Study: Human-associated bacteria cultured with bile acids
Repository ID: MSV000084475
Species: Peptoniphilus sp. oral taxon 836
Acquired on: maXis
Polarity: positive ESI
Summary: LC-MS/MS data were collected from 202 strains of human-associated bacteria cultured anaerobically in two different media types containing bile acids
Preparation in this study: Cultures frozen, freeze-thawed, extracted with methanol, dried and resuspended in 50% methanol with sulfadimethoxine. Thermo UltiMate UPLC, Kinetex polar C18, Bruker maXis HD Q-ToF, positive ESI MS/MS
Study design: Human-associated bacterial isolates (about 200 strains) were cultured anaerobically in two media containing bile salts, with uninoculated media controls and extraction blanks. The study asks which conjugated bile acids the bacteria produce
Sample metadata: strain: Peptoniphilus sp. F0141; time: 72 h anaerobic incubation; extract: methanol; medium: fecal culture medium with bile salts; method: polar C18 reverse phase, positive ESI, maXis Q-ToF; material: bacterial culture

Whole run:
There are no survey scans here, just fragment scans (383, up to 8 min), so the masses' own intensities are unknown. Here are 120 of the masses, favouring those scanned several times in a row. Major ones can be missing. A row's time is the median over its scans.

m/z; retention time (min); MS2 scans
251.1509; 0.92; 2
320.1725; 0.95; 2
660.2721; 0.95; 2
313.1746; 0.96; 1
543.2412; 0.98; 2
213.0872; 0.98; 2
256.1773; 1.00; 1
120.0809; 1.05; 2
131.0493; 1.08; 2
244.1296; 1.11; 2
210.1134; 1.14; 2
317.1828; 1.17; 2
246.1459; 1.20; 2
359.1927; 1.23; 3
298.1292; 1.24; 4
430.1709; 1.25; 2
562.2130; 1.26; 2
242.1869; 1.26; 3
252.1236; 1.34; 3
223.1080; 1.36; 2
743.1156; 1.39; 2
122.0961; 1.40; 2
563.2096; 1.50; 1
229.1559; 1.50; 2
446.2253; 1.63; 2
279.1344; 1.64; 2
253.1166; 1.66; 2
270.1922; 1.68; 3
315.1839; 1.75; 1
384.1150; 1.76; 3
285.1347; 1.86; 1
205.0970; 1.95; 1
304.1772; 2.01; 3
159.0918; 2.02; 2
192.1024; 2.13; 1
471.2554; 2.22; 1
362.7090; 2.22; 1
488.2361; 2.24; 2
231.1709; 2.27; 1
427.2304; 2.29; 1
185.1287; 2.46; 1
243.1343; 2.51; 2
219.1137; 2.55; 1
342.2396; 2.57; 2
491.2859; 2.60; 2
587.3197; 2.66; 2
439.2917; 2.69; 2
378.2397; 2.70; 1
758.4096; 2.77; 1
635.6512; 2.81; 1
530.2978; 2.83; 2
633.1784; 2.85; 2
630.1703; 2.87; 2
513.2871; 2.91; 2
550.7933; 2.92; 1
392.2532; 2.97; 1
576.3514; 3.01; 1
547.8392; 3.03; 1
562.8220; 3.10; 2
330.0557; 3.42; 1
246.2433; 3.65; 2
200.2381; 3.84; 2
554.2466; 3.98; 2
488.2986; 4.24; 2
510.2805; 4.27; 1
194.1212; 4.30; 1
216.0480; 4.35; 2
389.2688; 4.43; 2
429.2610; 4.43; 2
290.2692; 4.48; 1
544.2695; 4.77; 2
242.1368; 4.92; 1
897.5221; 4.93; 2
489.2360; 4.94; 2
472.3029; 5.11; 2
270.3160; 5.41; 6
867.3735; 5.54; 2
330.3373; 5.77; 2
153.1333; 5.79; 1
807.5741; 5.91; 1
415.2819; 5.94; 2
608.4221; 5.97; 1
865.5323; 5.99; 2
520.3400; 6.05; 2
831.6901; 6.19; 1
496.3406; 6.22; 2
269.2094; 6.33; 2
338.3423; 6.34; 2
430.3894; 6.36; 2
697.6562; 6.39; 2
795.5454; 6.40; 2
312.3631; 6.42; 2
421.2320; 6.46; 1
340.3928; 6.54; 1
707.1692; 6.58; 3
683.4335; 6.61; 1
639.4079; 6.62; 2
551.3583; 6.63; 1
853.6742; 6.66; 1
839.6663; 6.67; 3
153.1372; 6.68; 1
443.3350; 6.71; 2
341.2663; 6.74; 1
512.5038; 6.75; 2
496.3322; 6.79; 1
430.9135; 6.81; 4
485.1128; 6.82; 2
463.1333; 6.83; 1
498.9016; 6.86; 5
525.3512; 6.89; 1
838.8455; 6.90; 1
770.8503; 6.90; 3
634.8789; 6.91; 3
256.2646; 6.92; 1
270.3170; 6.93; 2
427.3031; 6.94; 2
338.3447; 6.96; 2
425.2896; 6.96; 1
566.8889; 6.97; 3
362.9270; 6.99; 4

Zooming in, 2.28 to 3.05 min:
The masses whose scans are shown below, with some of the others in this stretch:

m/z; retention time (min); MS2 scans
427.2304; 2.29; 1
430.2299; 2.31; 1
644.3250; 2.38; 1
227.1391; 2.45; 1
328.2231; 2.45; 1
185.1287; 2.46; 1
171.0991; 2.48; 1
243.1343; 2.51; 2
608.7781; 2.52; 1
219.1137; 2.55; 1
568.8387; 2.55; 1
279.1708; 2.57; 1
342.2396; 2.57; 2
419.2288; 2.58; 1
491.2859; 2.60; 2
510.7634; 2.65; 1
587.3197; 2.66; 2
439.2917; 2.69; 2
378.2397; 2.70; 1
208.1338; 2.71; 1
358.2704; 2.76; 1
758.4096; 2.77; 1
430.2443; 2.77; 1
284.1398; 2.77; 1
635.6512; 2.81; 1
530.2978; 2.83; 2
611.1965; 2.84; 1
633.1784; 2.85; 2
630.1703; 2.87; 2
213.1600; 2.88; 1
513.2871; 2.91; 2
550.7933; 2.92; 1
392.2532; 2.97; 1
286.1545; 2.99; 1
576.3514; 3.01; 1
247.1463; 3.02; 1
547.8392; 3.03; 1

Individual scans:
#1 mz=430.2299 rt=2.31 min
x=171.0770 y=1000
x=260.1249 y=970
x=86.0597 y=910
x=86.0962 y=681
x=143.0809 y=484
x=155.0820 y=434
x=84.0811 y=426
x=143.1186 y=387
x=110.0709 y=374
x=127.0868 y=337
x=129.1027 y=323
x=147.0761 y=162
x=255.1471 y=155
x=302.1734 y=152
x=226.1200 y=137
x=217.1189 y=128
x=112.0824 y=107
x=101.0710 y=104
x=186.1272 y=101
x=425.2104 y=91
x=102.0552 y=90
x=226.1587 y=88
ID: Best ion formula, uncertain: C18H32N5O7+.
Fragment ions:
84.0811: C5H10N+
86.0597: C4H8NO+
86.0962: C5H12N+
101.0710: C4H9N2O+
102.0552: C4H8NO2+
110.0709: C5H8N3+
127.0868: C6H11N2O+
129.1027: C6H13N2O+
143.0809: C6H11N2O2+
143.1186: C7H15N2O+
147.0761: C5H11N2O3+
155.0820: C7H11N2O2+
171.0770: C7H11N2O3+
186.1272: C13H16N+
217.1189: C9H17N2O4+
226.1587: C16H20N+
255.1471: C13H21NO4+•
260.1249: C10H18N3O5+

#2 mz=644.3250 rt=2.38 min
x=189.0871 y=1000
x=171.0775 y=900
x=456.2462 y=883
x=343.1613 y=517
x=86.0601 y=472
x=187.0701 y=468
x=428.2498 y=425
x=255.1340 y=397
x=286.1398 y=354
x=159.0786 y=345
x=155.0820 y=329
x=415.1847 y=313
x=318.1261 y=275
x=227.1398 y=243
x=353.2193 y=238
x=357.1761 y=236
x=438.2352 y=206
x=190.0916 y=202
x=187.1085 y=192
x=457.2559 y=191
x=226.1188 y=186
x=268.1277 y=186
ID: C27H46N7O11+; most likely C27H45N7O11 as [M+H]+. No structure assigned.
Fragment ions:
86.0601: C4H8NO+
155.0820: C7H11N2O2+
159.0786: C9H9N3+•
187.0701: C5H9N5O3+•
187.1085: C8H15N2O3+
189.0871: C7H13N2O4+
226.1188: C10H16N3O3+
227.1398: C11H19N2O3+
353.2193: C17H29N4O4+
457.2559: C22H37N2O8+

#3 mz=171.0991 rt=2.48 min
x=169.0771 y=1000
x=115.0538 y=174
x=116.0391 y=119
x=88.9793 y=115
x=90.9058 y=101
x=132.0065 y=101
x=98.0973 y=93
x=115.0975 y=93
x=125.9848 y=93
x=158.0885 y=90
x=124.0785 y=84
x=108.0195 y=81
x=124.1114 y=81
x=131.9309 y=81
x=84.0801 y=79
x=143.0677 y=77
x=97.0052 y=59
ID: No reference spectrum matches. No confident formula. Low-mass fragments fit 115.0975 C4H11N4+.

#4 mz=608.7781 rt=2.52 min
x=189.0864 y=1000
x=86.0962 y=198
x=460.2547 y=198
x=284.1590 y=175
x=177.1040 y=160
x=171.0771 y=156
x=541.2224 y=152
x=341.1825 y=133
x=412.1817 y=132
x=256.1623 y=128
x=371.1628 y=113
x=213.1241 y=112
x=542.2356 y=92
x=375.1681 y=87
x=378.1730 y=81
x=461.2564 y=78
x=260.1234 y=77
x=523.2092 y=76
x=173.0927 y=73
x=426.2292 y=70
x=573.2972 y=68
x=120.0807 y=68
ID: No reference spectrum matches. No confident formula. Low-mass fragments fit 120.0807 C8H10N+, 86.0962 C5H12N+. Commonly read as 86.0962 (leucine or isoleucine immonium), though other structures fit.

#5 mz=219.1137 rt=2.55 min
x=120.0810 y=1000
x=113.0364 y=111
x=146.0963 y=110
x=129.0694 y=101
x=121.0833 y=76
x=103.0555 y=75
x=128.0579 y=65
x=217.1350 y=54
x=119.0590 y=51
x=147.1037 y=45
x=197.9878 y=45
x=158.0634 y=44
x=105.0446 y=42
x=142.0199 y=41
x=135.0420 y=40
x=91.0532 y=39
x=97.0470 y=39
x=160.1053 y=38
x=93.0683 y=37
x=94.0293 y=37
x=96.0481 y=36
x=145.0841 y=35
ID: C12H15N2O2+; most likely C12H14N2O2 as [M+H]+. No structure assigned. Likely class: Carboxylic acids and derivatives. This scan alone may not settle the call.
Possible structures for C12H14N2O2 [M+H]+ (probability):
0.23 Cyclo(L-Phe-Ala), CC1NC(=O)C(Cc2ccccc2)NC1=O
0.77 none of these
Fragment ions:
105.0446: C6H5N2+
120.0810: C8H10N+ (loss of C4H5NO2)
129.0694: C10H9+ (loss of C2H6N2O2)
146.0963: C10H12N+ (loss of C2H3NO2)

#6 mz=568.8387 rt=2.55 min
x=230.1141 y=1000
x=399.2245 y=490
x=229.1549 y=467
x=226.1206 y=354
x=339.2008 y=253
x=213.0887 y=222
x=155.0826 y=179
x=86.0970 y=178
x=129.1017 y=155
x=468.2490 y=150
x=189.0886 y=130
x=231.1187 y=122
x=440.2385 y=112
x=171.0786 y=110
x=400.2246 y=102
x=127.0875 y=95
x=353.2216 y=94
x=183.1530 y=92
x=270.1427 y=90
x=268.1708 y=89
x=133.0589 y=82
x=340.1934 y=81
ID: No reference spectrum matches. No confident formula. Low-mass fragments fit 127.0875 C6H11N2O+, 86.0970 C5H12N+. Commonly read as 86.0970 (leucine or isoleucine immonium), though other structures fit.

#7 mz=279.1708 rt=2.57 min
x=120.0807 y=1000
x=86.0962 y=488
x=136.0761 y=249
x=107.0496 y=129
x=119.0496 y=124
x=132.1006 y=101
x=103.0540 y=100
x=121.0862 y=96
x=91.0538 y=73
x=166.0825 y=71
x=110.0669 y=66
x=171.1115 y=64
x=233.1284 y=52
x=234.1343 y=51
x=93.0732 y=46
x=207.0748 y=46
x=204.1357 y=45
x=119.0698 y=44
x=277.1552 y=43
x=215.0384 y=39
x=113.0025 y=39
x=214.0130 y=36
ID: [M+H]+ of C15H22N2O3; probably H-Ile-Phe, CCC(C)C(N)C(=O)NC(Cc1ccccc1)C(=O)O or a near isomer. Likely class: Carboxylic acids and derivatives.
Fragment ions:
86.0962: C5H12N+
91.0538: C7H7+
103.0540: C8H7+
107.0496: C7H7O+
119.0496: C8H7O+
119.0698: C5H11O3+
120.0807: C8H10N+
136.0761: C8H10NO+
233.1284: C13H17N2O2+ (loss of C2H6O)

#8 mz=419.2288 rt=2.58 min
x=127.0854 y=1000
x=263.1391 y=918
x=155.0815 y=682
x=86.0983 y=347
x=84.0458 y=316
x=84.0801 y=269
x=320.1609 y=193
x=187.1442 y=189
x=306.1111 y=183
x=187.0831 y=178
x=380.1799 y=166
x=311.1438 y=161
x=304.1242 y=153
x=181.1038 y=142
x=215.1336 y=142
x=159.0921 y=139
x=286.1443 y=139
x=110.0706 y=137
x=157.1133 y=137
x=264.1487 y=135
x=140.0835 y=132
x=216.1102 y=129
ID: C21H31N4O5+; most likely C21H30N4O5 as [M+H]+. No structure assigned. This scan alone may not settle the call.
Possible structures for C21H30N4O5 [M+H]+ (probability):
0.16 CC(C)C(N)C(=O)NCC(=O)N1CCCC1C(=O)NC(Cc1ccccc1)C(=O)O (in silico)
0.84 none of these
Fragment ions:
84.0801: C5H10N+
110.0706: C5H8N3+
155.0815: C7H11N2O2+
159.0921: C10H11N2+
187.0831: C6H11N4O3+
187.1442: C9H19N2O2+
263.1391: C14H19N2O3+
286.1443: C17H20NO3+
320.1609: C16H22N3O4+ (loss of C5H9NO)

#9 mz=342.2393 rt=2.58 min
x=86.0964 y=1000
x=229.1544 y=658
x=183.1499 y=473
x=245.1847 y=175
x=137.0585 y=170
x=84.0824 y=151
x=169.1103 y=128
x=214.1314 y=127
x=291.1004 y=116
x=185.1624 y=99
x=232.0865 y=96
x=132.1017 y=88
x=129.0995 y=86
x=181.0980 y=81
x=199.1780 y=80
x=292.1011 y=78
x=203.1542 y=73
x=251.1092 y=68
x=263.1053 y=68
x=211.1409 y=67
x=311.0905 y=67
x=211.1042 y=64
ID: C17H32N3O4+; most likely C17H31N3O4 as [M+H]+. No structure assigned. Likely class: Carboxylic acids and derivatives.
Possible structures for C17H31N3O4 [M+H]+ (probability):
0.10 diprotin A, CCC(C)C(N)C(=O)N1CCCC1C(=O)NC(C(=O)O)C(C)CC
0.07 Leu-Pro-Ile, CCC(C)C(NC(=O)C1CCCN1C(=O)C(N)CC(C)C)C(=O)O
0.04 Ile-Pro-Leu, CCC(C)C(N)C(=O)N1CCCC1C(=O)NC(CC(C)C)C(=O)O
0.04 Leu-Pro-Leu, CC(C)CC(N)C(=O)N1CCCC1C(=O)NC(CC(C)C)C(=O)O
0.75 none of these
Fragment ions:
86.0964: C5H12N+
132.1017: C6H14NO2+
137.0585: C6H7N3O+•
181.0980: C9H13N2O2+
183.1499: C10H19N2O+
229.1544: C11H21N2O3+
245.1847: C12H25N2O3+ (loss of C5H7NO)

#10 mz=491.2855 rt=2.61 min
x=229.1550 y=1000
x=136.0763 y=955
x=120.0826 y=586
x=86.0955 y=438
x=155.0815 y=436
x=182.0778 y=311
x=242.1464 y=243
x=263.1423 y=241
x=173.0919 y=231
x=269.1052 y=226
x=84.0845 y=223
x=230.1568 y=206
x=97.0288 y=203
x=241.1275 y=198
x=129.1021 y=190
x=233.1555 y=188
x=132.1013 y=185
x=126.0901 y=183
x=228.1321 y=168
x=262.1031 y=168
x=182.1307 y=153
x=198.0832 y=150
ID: C25H39N4O6+; most likely C25H38N4O6 as [M+H]+. No structure assigned. This scan alone may not settle the call.
Possible structures for C25H38N4O6 [M+H]+ (probability):
0.18 tyrosyl-l-valyl-l-prolyl-l-leucine, CC(C)CC(NC(=O)C1CCCN1C(=O)C(NC(=O)C(N)Cc1ccc(O)cc1)C(C)C)C(=O)O
0.03 CCC(C)C(NC(=O)C1CCCN1C(=O)C(NC(=O)C(N)Cc1ccc(O)cc1)C(C)C)C(=O)O (in silico)
0.79 none of these
Fragment ions:
86.0955: C5H12N+
97.0288: C5H5O2+
129.1021: C6H13N2O+
132.1013: C6H14NO2+
136.0763: C8H10NO+
155.0815: C7H11N2O2+
173.0919: C7H13N2O3+
182.0778: C4H12N3O5+
229.1550: C11H21N2O3+
262.1031: C9H16N3O6+
263.1423: C19H19O+
269.1052: C16H15NO3+•

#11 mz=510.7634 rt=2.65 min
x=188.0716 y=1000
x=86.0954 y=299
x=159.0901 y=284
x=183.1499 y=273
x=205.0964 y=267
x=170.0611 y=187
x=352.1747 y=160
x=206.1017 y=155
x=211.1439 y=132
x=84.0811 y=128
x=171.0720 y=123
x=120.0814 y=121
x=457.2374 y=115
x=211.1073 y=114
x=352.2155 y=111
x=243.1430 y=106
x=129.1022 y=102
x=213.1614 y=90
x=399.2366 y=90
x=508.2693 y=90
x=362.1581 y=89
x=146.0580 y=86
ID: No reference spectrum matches. No confident formula. Low-mass fragments fit 120.0814 C8H10N+, 84.0811 C5H10N+.

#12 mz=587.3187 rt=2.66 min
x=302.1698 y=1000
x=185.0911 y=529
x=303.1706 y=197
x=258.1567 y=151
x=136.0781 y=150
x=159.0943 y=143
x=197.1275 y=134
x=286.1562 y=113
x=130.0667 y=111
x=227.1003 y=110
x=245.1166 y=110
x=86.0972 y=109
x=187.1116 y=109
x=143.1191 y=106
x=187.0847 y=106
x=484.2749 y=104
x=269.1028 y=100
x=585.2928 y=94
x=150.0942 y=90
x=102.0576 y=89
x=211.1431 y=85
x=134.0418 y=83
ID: C29H43N6O7+; most likely C29H42N6O7 as [M+H]+. No structure assigned. This scan alone may not settle the call.
Fragment ions:
86.0972: C5H12N+
185.0911: C8H13N2O3+
187.1116: C13H15O+
197.1275: C10H17N2O2+
211.1431: C11H19N2O2+
245.1166: C15H17O3+
258.1567: C10H20N5O3+
484.2749: C22H38N5O7+

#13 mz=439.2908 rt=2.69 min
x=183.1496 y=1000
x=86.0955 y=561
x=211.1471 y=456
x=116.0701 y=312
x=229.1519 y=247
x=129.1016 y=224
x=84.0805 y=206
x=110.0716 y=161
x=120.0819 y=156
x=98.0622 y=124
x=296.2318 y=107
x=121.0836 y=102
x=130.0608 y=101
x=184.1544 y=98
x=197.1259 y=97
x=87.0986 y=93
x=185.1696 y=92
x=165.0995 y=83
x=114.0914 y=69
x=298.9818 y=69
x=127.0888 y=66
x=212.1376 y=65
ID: Best ion formula, uncertain: C22H39N4O5+.
Fragment ions:
84.0805: C5H10N+
86.0955: C5H12N+
110.0716: C5H8N3+
114.0914: C6H12NO+
116.0701: C5H10NO2+
129.1016: C6H13N2O+
130.0608: C4H8N3O2+
183.1496: C10H19N2O+
211.1471: C16H19+
296.2318: C16H30N3O2+

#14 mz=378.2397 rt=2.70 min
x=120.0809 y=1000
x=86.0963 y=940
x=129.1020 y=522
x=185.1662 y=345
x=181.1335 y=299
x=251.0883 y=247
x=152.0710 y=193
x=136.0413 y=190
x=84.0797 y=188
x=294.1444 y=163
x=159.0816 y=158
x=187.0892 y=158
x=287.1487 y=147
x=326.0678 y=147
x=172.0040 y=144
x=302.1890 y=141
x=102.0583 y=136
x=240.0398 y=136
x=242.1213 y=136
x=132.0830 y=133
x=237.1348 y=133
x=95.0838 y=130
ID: Best ion formula, uncertain: C20H32N3O4+.

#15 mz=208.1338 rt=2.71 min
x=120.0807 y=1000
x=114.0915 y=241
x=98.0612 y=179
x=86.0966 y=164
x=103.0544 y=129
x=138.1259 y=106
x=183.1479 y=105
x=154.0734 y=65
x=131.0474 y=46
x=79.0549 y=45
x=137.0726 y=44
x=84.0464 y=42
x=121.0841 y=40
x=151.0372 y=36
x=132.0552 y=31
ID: Composition C12H18NO2+; not identified further. This scan alone may not settle the call.
Fragment ions:
79.0549: C6H7+
86.0966: C5H12N+
103.0544: C8H7+
114.0915: C6H12NO+ (loss of C6H6O)
120.0807: C8H10N+ (loss of C4H8O2)

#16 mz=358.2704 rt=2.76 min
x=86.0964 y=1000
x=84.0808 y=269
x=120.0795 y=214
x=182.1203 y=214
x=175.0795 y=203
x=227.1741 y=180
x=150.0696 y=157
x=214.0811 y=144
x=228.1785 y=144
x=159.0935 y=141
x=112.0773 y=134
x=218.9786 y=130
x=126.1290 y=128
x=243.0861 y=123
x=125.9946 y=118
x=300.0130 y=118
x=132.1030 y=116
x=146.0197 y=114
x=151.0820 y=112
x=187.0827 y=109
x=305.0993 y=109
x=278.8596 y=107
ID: Composition C18H36N3O4+; not identified further. This scan alone may not settle the call.

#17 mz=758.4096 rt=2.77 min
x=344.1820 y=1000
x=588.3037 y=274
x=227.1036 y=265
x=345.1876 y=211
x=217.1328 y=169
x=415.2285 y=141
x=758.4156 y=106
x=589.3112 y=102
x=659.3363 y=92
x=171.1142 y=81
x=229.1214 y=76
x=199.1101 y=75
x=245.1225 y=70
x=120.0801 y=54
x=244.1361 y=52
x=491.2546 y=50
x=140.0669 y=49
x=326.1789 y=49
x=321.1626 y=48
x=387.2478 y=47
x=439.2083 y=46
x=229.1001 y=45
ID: C37H56N7O10+; most likely C37H55N7O10 as [M+H]+. No structure assigned. Likely class: Carboxylic acids and derivatives.
Possible structures for C37H55N7O10 [M+H]+ (probability):
0.22 CC(NC(=O)C(N)C(C)C)C(=O)N1CCCC1C(=O)NC(Cc1ccccc1)C(=O)N1CCCC1C(=O)NC(CCC(=O)O)C(=O)NC(C(=O)O)C(C)C (in silico)
0.78 none of these
Fragment ions:
120.0801: C8H10N+
217.1328: C13H17N2O+
229.1001: C18H13+
229.1214: C15H17O2+
321.1626: C25H21+
387.2478: C19H35N2O6+
491.2546: C29H35N2O5+
589.3112: C31H45N2O9+
659.3363: C32H47N6O9+ (loss of C5H9NO)
758.4156: precursor

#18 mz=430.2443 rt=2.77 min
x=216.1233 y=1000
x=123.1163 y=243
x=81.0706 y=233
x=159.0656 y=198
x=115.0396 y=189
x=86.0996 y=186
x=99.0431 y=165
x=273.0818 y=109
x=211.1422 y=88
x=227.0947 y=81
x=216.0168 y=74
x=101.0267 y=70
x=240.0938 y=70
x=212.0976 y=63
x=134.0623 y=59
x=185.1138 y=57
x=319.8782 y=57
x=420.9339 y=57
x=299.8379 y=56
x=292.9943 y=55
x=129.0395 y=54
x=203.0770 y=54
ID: Best ion formula, uncertain: C21H36NO8+.
Fragment ions:
81.0706: C6H9+
99.0431: C5H7O2+
115.0396: C5H7O3+
123.1163: C9H15+
159.0656: C7H11O4+
216.1233: C10H18NO4+

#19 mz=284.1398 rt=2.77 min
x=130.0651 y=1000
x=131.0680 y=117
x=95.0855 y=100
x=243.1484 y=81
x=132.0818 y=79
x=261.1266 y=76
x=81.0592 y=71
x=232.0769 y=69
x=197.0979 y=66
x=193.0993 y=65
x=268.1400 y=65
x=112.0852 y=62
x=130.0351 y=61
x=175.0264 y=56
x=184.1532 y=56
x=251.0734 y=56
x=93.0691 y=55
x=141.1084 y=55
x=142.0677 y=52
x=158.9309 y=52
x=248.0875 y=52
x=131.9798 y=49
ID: Tentatively cyclo(L-Trp-L-Pro), O=C1NC(Cc2c[nH]c3ccccc23)C(=O)N2CCCC12 or a related isomer (C16H17N3O2, [M+H]+).
Possible structures for C16H17N3O2 [M+H]+ (probability):
0.38 cyclo(L-Trp-L-Pro), O=C1NC(Cc2c[nH]c3ccccc23)C(=O)N2CCCC12
0.62 none of these
Fragment ions:
93.0691: C7H9+
95.0855: C7H11+
130.0651: C9H8N+

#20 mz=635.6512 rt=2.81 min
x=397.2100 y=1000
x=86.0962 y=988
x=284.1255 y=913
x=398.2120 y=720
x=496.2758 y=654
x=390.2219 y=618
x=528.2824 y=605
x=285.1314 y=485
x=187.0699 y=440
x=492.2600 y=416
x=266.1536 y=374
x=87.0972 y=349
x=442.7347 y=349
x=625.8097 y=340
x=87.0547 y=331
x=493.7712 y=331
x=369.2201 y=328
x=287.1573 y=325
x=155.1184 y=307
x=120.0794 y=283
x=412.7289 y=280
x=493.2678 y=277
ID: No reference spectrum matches. No confident formula. Low-mass fragments fit 155.1184 C8H15N2O+, 87.0547 C3H7N2O+, 86.0962 C5H12N+. Commonly read as 86.0962 (leucine or isoleucine immonium), though other structures fit.

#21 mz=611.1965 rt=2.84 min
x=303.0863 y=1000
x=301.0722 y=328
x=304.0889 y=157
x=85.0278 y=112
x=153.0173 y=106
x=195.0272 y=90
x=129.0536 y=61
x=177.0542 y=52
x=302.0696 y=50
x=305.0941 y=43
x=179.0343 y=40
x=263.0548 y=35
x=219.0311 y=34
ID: Tentatively Hesperidin, COc1ccc(C2CC(=O)c3c(O)cc(OC4OC(COC5OC(C)C(O)C(O)C5O)C(O)C(O)C4O)cc3O2)cc1O or a related isomer (C28H34O15, [M+H]+). Likely class: Flavonoids.
Fragment ions:
85.0278: C4H5O2+
153.0173: C7H5O4+
177.0542: C10H9O3+
179.0343: C9H7O4+
301.0722: C16H13O6+
303.0863: C16H15O6+

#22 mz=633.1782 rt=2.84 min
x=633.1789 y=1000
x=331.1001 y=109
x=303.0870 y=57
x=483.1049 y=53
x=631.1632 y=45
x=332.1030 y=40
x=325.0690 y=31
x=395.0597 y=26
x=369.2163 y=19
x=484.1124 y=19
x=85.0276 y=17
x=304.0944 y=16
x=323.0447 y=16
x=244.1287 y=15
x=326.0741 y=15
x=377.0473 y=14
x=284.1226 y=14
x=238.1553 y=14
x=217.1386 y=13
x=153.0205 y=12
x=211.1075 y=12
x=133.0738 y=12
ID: Appears at about the same time as scan 21, and the two masses fit one molecule, C28H34O15, as [M+H]+ there and [M+Na]+ here. [M+Na]+ of C28H34O15: Hesperidin, COc1ccc(C2CC(=O)c3c(O)cc(OC4OC(COC5OC(C)C(O)C(O)C5O)C(O)C(O)C4O)cc3O2)cc1O, or an isomer much like it. Likely class: Flavonoids.
Possible structures for C28H34O15 [M+Na]+ (probability):
0.30 Hesperidin, COc1ccc(C2CC(=O)c3c(O)cc(OC4OC(COC5OC(C)C(O)C(O)C5O)C(O)C(O)C4O)cc3O2)cc1O
0.05 Clematin, COc1cc(C2CC(=O)c3c(O)cc(OC4OC(COC5OC(C)C(O)C(O)C5O)C(O)C(O)C4O)cc3O2)ccc1O
0.04 Neohesperidin, COc1ccc(C2CC(=O)c3c(O)cc(OC4OC(CO)C(O)C(O)C4OC4OC(C)C(O)C(O)C4O)cc3O2)cc1O
0.61 none of these
Fragment ions:
85.0276: C4H5O2+
303.0870: C16H15O6+
304.0944: C16H16O6+•
331.1001: C12H20NaO9+
377.0473: C15H14NaO10+
633.1789: precursor

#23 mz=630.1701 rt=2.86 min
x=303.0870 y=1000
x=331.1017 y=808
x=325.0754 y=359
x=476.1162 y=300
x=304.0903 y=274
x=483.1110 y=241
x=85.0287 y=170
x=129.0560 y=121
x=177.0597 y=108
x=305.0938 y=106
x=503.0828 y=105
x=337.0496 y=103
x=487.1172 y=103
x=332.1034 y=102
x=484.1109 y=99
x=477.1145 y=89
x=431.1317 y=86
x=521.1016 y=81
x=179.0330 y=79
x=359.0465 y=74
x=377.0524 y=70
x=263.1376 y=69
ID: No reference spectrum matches. No confident formula. Low-mass fragments fit 85.0287 C4H5O2+.

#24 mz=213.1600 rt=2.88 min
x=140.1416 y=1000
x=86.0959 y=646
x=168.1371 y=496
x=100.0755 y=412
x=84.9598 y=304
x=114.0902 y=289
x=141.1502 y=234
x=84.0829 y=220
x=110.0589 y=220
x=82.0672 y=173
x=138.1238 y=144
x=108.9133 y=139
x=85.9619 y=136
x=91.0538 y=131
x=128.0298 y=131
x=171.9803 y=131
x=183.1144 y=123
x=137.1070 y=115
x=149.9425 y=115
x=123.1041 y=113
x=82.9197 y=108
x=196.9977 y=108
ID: Composition C11H21N2O2+; not identified further. Some main peaks are unassigned, so the spectrum may be mixed.

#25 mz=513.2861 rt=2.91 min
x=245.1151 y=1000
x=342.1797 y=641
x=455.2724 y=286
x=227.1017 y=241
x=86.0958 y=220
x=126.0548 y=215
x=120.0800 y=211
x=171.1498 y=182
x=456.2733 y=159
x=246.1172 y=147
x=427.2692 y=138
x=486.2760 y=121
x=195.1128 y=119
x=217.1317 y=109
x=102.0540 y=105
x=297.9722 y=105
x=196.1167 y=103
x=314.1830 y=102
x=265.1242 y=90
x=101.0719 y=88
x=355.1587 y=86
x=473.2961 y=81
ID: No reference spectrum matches. No confident formula. Precursor loses HCN to 486.2760. Low-mass fragments fit 171.1498 C9H19N2O+, 120.0800 C8H10N+, 86.0958 C5H12N+. Commonly read as 120.0800 (phenylalanine immonium), 86.0958 (leucine or isoleucine immonium), though other structures fit.

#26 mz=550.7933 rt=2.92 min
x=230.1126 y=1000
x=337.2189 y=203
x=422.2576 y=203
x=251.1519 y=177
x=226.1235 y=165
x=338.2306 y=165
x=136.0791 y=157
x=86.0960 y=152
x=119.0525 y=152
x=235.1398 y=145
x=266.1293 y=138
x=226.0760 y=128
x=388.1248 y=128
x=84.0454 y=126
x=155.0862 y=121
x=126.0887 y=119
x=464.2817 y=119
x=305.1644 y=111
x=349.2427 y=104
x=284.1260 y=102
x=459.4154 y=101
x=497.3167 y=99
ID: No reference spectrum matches. No confident formula. Low-mass fragments fit 155.0862 C12H11+, 86.0960 C5H12N+. Commonly read as 86.0960 (leucine or isoleucine immonium), though other structures fit.

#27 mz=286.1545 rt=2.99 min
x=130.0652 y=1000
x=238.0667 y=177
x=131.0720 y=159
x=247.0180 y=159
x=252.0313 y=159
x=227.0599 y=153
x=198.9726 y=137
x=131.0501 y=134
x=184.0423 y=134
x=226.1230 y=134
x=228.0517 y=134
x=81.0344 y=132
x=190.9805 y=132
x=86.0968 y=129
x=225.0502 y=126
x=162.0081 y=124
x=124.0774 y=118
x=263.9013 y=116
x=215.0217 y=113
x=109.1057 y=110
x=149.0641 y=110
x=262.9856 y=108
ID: Composition C16H20N3O2+; not identified further. This scan alone may not settle the call. Some main peaks are unassigned, so the spectrum may be mixed.

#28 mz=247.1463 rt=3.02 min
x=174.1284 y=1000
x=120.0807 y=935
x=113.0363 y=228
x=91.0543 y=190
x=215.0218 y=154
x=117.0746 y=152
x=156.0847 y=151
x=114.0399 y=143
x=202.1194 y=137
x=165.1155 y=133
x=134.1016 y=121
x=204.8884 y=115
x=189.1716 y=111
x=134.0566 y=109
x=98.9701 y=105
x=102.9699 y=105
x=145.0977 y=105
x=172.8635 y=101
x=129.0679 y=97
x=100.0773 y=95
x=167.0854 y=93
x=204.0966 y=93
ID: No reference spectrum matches. No confident formula. Low-mass fragments fit 174.1284 C12H16N+, 91.0543 C7H7+. Commonly read as 91.0543 (benzyl or tropylium), though other structures fit.

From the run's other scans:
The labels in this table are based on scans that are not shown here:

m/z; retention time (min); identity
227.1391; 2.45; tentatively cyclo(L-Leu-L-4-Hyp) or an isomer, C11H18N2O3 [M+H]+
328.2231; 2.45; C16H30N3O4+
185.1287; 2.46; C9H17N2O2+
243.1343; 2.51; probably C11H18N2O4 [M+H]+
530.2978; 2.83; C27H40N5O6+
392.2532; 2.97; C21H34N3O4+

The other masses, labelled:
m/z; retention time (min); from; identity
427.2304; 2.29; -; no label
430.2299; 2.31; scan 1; tentatively C18H32N5O7+
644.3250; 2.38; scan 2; probably C27H45N7O11 [M+H]+
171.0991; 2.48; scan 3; no label
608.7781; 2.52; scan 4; no label
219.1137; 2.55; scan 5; probably C12H14N2O2 [M+H]+
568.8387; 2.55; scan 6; no label
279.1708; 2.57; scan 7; likely H-Ile-Phe or an isomer, C15H22N2O3 [M+H]+
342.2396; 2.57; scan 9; probably C17H31N3O4 [M+H]+
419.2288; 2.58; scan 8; probably C21H30N4O5 [M+H]+
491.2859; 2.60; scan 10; probably C25H38N4O6 [M+H]+
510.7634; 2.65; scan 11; no label
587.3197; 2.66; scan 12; probably C29H42N6O7 [M+H]+
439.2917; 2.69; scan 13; tentatively C22H39N4O5+
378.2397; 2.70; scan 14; tentatively C20H32N3O4+
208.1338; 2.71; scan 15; probably C12H18NO2+
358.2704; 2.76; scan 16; probably C18H36N3O4+
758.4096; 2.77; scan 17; probably C37H55N7O10 [M+H]+
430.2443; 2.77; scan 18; tentatively C21H36NO8+
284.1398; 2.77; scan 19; tentatively cyclo(L-Trp-L-Pro) or an isomer, C16H17N3O2 [M+H]+
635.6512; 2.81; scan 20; no label
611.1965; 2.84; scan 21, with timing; probably [M+H]+ of the molecule that gives 633.1784 (Hesperidin or an isomer)
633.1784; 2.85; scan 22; Hesperidin or an isomer, C28H34O15 [M+Na]+
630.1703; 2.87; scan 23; no label
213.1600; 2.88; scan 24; probably C11H21N2O2+ (the spectrum may be mixed)
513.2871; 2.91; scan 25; no label
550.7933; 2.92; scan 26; no label
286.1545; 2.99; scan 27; probably C16H20N3O2+ (the spectrum may be mixed)
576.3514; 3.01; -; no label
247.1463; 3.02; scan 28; no label
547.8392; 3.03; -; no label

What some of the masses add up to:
- At 2.85 min, 2 masses probably come from one molecule, Hesperidin or an isomer (C28H34O15): 633.1784 [M+Na]+ and 611.1965 [M+H]+.